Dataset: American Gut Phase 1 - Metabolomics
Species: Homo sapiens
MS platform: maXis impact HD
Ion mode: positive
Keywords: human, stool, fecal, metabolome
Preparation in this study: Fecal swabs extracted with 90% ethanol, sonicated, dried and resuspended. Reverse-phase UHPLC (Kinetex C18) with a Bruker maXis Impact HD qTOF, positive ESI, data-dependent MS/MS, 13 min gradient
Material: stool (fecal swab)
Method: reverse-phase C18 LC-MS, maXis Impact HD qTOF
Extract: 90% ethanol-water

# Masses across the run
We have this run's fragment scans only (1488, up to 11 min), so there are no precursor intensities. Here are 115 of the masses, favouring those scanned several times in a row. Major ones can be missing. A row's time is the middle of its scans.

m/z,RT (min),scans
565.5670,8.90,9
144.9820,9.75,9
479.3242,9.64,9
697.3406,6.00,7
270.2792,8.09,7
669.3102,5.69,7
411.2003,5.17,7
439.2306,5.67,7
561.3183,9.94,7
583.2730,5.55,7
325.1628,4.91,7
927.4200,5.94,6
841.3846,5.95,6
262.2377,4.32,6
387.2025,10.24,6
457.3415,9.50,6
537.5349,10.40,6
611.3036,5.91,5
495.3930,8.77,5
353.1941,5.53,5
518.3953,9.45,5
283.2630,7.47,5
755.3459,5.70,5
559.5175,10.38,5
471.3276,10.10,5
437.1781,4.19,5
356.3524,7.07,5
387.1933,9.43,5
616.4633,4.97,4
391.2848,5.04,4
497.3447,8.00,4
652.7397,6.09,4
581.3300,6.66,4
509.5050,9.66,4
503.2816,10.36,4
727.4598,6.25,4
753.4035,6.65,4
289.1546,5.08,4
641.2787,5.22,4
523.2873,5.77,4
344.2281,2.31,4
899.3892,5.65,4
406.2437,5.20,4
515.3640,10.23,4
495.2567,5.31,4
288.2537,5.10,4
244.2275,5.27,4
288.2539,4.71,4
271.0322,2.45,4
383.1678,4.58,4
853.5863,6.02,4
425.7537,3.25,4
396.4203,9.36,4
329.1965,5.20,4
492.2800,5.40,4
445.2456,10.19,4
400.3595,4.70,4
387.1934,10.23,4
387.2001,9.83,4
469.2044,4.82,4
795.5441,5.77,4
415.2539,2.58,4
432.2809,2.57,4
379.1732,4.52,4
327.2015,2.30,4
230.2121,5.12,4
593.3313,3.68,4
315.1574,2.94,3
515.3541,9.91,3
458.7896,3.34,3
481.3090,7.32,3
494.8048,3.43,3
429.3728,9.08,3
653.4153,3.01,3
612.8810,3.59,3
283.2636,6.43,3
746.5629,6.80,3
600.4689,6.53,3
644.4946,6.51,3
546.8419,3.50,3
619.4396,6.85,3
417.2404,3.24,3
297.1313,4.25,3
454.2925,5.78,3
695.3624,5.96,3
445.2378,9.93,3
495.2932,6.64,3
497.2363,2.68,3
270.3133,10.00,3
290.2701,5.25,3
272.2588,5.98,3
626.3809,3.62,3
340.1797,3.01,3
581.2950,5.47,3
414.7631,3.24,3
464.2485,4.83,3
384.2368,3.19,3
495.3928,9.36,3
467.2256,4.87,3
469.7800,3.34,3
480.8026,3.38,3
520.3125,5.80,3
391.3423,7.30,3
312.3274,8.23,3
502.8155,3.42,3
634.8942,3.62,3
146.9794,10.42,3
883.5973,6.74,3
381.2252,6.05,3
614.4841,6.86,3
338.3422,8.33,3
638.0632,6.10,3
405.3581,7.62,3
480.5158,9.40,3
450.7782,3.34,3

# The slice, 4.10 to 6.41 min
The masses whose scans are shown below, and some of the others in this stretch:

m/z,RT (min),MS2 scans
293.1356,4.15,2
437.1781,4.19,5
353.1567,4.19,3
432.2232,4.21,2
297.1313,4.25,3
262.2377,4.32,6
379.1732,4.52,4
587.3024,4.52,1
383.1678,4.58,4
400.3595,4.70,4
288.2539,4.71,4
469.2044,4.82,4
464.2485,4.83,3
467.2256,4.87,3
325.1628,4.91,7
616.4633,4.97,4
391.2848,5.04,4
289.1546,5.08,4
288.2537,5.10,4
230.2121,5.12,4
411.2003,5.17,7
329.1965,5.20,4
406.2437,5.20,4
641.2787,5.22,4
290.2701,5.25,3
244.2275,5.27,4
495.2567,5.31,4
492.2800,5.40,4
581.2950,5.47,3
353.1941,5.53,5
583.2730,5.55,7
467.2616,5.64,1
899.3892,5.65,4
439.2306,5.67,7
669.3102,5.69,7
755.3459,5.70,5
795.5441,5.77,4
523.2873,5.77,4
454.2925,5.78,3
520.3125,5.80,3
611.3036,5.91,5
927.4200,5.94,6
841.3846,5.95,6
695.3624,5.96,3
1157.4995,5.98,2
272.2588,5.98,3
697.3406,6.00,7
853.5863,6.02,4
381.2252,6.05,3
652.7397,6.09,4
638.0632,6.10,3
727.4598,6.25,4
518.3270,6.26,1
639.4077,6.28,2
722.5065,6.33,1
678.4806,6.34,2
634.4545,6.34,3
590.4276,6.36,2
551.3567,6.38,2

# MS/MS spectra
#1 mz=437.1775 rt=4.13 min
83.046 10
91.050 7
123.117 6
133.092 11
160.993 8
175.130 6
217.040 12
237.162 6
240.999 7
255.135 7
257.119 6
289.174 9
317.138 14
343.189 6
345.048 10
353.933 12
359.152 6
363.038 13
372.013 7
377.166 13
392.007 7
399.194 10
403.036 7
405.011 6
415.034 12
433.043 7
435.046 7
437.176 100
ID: Tentative composition C20H30NaO9+. This scan alone may not settle the call.

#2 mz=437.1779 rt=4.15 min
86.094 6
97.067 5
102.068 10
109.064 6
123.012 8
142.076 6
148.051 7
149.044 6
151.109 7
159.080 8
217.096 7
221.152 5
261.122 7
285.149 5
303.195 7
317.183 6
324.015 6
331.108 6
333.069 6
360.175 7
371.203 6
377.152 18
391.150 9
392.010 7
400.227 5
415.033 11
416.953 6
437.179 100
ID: Tentative composition C20H30NaO9+.

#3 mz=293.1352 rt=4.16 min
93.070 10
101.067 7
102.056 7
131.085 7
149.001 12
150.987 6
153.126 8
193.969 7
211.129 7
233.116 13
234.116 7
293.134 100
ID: Tentative composition C14H22NaO5+. This scan alone may not settle the call.

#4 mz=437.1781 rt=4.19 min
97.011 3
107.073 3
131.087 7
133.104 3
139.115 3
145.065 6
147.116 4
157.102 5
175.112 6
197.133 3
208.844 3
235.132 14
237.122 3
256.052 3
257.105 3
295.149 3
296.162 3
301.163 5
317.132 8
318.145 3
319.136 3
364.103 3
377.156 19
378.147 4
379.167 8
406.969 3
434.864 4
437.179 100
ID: Ion formula C20H30NaO9+; adduct and structure open. This scan alone may not settle the call.

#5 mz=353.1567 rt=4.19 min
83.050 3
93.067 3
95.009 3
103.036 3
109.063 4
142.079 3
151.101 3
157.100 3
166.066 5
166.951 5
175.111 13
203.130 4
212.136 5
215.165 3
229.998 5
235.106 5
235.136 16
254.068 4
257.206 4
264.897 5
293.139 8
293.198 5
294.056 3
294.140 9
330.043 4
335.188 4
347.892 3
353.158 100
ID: Tentative composition C16H26NaO7+. This scan alone may not settle the call.

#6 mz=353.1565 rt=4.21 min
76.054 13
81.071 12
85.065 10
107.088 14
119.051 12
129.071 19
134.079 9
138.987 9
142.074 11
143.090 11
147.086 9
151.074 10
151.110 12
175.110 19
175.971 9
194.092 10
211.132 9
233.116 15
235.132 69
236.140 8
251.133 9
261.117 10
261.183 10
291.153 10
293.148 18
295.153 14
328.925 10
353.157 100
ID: Tentative composition C16H26NaO7+. This scan alone may not settle the call. Confidence 0.80.
Peak assignments: 85.065: C5H9O+; 129.071: C10H9+; 175.110: C12H15O+; 194.092: C11H14O3+•; 211.132: C12H19O3+; 235.132: C14H19O3+; 236.140: C14H20O3+•; 295.153: C16H23O5+; 353.157: C16H26NaO7+ (precursor)

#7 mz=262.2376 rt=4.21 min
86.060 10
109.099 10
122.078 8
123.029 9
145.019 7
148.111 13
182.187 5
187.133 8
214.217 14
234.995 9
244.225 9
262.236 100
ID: C14H32NO3+; most likely C14H31NO3 as [M+H]+. No structure assigned.

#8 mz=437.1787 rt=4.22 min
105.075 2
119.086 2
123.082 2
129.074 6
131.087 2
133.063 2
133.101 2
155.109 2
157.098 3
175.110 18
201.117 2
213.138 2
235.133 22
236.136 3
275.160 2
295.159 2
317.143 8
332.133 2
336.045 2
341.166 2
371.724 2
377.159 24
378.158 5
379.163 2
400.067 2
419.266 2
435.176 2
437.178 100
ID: Tentative composition C20H30NaO9+. Confidence 0.84.
Peak assignments: 119.086: C9H11+; 133.063: C7H10NaO+; 235.133: C14H19O3+; 275.160: C15H24NaO3+; 377.159: C20H25O7+

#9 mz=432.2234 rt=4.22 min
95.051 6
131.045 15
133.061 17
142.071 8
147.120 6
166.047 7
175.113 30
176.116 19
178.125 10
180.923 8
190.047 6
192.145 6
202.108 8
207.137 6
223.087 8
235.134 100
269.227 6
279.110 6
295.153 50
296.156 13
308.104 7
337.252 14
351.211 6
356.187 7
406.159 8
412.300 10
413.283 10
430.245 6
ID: Tentative composition C20H34NO9+. Confidence 0.83.
Peak assignments: 202.108: C9H16NO4+; 207.137: C13H19O2+; 235.134: C14H19O3+; 295.153: C16H23O5+

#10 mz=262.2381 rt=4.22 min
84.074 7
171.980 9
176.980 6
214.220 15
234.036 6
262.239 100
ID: Ion formula C14H32NO3+; adduct and structure open. This scan alone may not settle the call.

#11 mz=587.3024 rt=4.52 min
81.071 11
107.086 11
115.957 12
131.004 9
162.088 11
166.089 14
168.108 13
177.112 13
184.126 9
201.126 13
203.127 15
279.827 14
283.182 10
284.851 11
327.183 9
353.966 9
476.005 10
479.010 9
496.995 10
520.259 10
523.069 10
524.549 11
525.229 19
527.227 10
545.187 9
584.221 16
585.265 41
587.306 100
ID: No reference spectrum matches. No formula scored well. By mass alone: 107.086 C8H11+.

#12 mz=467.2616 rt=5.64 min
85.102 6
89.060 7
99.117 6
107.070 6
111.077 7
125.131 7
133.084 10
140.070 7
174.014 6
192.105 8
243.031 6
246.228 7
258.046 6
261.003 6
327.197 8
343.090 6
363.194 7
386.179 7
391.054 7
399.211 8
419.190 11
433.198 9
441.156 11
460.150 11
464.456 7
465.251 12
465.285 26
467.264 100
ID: Tentative composition C23H40NaO8+. The call may need more than this one scan.

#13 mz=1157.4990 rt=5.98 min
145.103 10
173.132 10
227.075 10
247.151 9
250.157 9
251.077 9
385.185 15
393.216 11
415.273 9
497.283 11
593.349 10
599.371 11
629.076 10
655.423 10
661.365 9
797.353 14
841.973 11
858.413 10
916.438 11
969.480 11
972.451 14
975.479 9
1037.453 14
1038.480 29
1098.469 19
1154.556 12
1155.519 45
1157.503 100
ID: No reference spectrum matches. No formula scored well. By mass alone: 173.132 C13H17+.

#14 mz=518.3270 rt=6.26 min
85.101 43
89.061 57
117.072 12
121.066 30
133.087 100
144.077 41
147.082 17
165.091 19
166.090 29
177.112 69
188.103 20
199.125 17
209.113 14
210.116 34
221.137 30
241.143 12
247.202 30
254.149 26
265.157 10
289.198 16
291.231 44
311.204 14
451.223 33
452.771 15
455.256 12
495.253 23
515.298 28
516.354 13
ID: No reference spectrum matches. No formula scored well. By mass alone: 121.066 C8H9O+, 85.101 C6H13+.

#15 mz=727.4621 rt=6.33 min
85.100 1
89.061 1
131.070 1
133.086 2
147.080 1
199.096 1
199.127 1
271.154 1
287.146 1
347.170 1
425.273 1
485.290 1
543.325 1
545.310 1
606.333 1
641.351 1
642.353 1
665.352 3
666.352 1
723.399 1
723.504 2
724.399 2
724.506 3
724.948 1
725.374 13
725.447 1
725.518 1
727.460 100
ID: Tentative composition C37H68NaO12+. Another ion of the same compound would help confirm this.

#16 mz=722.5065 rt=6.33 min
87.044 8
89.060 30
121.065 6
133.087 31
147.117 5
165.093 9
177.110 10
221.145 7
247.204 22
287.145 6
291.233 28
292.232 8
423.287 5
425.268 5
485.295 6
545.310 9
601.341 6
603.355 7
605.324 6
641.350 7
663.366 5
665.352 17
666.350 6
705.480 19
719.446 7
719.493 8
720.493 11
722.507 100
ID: [M+NH4]+ of C37H68O12, probably CCCCCCCCCc1ccc(OCCOCCOCCOCCOCCOCCOCCOCCOCCOCCOCCO)cc1.

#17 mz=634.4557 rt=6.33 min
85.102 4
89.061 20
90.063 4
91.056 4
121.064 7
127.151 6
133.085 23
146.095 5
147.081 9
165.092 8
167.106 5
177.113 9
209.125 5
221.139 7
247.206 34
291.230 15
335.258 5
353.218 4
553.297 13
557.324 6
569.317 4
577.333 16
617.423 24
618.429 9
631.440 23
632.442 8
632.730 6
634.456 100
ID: Ion formula C33H64NO10+; adduct and structure open.

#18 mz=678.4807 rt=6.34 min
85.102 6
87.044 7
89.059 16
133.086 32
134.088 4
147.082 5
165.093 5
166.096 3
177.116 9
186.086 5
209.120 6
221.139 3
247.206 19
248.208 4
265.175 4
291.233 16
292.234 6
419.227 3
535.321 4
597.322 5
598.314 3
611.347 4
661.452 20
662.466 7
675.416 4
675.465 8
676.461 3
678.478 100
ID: Ion formula C35H68NO11+; adduct and structure open. This scan alone may not settle the call. Confidence 0.94.
Peak assignments: 87.044: C4H7O2+; 89.059: C4H9O2+; 209.120: C15H15N+•; 221.139: C10H21O5+; 247.206: C17H27O+; 291.233: C19H31O2+; 419.227: C20H35O9+; 661.452: C35H65O11+ (NH3 lost); 678.478: C35H68NO11+ (precursor)

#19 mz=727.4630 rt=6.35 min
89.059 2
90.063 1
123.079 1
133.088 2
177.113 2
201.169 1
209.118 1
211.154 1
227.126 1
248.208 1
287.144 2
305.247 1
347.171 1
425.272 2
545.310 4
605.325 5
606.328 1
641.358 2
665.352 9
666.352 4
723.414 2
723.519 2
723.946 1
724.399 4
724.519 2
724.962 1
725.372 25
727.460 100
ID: Appears at about the same time as scan 16, and the two masses fit one molecule, C37H68O12, as [M+NH4]+ there and [M+Na]+ here. The ion is then C37H68NaO12+.

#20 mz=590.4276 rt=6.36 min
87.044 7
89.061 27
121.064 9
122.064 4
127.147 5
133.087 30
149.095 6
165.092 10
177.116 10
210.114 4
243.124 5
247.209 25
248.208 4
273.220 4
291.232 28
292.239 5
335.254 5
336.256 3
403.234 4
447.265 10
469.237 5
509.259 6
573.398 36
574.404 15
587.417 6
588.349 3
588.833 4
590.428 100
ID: Ion formula C31H60NO9+; adduct and structure open. This scan alone may not settle the call.

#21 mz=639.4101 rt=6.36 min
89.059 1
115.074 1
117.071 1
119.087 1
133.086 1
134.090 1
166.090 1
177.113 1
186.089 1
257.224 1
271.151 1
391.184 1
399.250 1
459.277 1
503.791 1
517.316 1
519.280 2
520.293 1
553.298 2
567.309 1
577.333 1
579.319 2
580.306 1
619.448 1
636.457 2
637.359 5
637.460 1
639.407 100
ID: Tentative composition C35H59O10+. This scan alone may not settle the call.

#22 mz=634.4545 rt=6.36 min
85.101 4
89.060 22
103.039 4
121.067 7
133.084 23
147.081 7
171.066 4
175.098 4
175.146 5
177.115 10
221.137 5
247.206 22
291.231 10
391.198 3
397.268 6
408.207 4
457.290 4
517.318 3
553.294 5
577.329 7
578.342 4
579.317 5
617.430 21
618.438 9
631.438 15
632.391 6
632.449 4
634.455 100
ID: Ion formula C33H64NO10+; adduct and structure open. This scan alone may not settle the call.

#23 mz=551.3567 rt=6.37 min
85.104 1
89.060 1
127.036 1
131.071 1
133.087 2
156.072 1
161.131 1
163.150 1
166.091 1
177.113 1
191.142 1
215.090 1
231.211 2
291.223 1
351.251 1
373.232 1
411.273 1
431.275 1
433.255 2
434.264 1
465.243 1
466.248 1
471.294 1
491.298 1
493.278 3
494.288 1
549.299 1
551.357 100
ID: Tentative composition C31H51O8+. This scan alone may not settle the call. Confidence 0.77.
Peak assignments: 191.142: C13H19O+; 215.090: C10H15O5+; 231.211: C17H27+; 351.251: C21H35O4+; 411.273: C23H39O6+; 433.255: C25H37O6+; 434.264: C25H38O6+•; 471.294: C25H43O8+ (C6H8 lost); 491.298: C28H43O7+ (C3H8O lost); 493.278: C27H41O8+ (C4H10 lost); 494.288: C27H42O8+•; 551.357: C31H51O8+ (precursor)

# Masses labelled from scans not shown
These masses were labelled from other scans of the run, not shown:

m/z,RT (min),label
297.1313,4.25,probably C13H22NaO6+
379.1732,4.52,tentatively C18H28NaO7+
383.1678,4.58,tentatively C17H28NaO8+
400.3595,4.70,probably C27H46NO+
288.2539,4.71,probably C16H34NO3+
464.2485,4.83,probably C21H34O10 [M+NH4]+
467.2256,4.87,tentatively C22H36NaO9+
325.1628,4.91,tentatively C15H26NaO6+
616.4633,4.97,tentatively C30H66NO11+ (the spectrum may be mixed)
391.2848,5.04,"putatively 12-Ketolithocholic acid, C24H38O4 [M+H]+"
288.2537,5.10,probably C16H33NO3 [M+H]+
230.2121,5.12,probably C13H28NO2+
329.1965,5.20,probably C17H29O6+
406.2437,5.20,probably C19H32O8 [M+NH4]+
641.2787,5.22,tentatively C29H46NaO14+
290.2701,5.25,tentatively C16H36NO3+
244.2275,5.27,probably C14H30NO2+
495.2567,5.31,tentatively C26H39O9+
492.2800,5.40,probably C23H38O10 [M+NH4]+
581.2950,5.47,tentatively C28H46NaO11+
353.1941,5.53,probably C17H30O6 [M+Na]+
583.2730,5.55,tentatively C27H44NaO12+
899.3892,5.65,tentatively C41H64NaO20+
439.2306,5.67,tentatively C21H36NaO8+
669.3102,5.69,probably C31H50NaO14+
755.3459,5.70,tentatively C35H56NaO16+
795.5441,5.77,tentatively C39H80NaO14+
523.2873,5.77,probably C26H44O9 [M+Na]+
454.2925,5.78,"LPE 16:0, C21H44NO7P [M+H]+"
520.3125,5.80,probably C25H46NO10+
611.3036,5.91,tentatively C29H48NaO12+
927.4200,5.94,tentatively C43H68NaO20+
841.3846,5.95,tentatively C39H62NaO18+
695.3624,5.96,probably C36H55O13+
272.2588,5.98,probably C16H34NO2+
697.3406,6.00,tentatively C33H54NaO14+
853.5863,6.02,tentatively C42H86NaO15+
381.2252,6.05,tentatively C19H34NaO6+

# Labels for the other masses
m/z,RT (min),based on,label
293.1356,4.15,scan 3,tentatively C14H22NaO5+
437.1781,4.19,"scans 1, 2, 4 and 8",tentatively C20H30NaO9+
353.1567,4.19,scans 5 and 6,tentatively C16H26NaO7+
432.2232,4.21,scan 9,tentatively C20H34NO9+
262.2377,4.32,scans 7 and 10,probably C14H31NO3 [M+H]+
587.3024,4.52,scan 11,no label
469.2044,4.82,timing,probably [M+Na]+ of the molecule that gives 464.2485 (C21H34O10)
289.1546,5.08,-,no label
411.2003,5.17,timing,probably [M+Na]+ of the molecule that gives 406.2437 (C19H32O8)
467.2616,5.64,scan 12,tentatively C23H40NaO8+
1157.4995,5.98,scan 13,no label
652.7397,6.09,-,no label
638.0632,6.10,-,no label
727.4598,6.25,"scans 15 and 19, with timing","probably [M+Na]+ of the molecule that gives 722.5065 (C37H68O12), usually a lab contaminant"
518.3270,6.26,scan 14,no label
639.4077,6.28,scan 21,tentatively C35H59O10+
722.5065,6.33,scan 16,"likely CCCCCCCCCc1ccc(OCCOCCOCCOCCOCCOCCOCCOCCOCCOCCOCCO)cc1, C37H68O12 [M+NH4]+, usually a lab contaminant"
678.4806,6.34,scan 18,"probably C35H68NO11+, in a PEG-type series, so probably a contaminant"
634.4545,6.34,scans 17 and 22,"probably C33H64NO10+, in a PEG-type series, so probably a contaminant"
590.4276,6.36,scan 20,"probably C31H60NO9+, in a PEG-type series, so probably a contaminant"
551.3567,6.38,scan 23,tentatively C31H51O8+

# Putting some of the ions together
- At 4.83 min, 2 masses probably come from one molecule, C21H34O10: 464.2485 [M+NH4]+ and 469.2044 [M+Na]+.
- At 5.20 min, 2 masses probably come from one molecule, C19H32O8: 406.2437 [M+NH4]+ and 411.2003 [M+Na]+.
- At 6.33 min, 2 masses probably come from one molecule, likely CCCCCCCCCc1ccc(OCCOCCOCCOCCOCCOCCOCCOCCOCCOCCOCCO)cc1 (C37H68O12), usually a lab contaminant: 722.5065 [M+NH4]+ and 727.4598 [M+Na]+.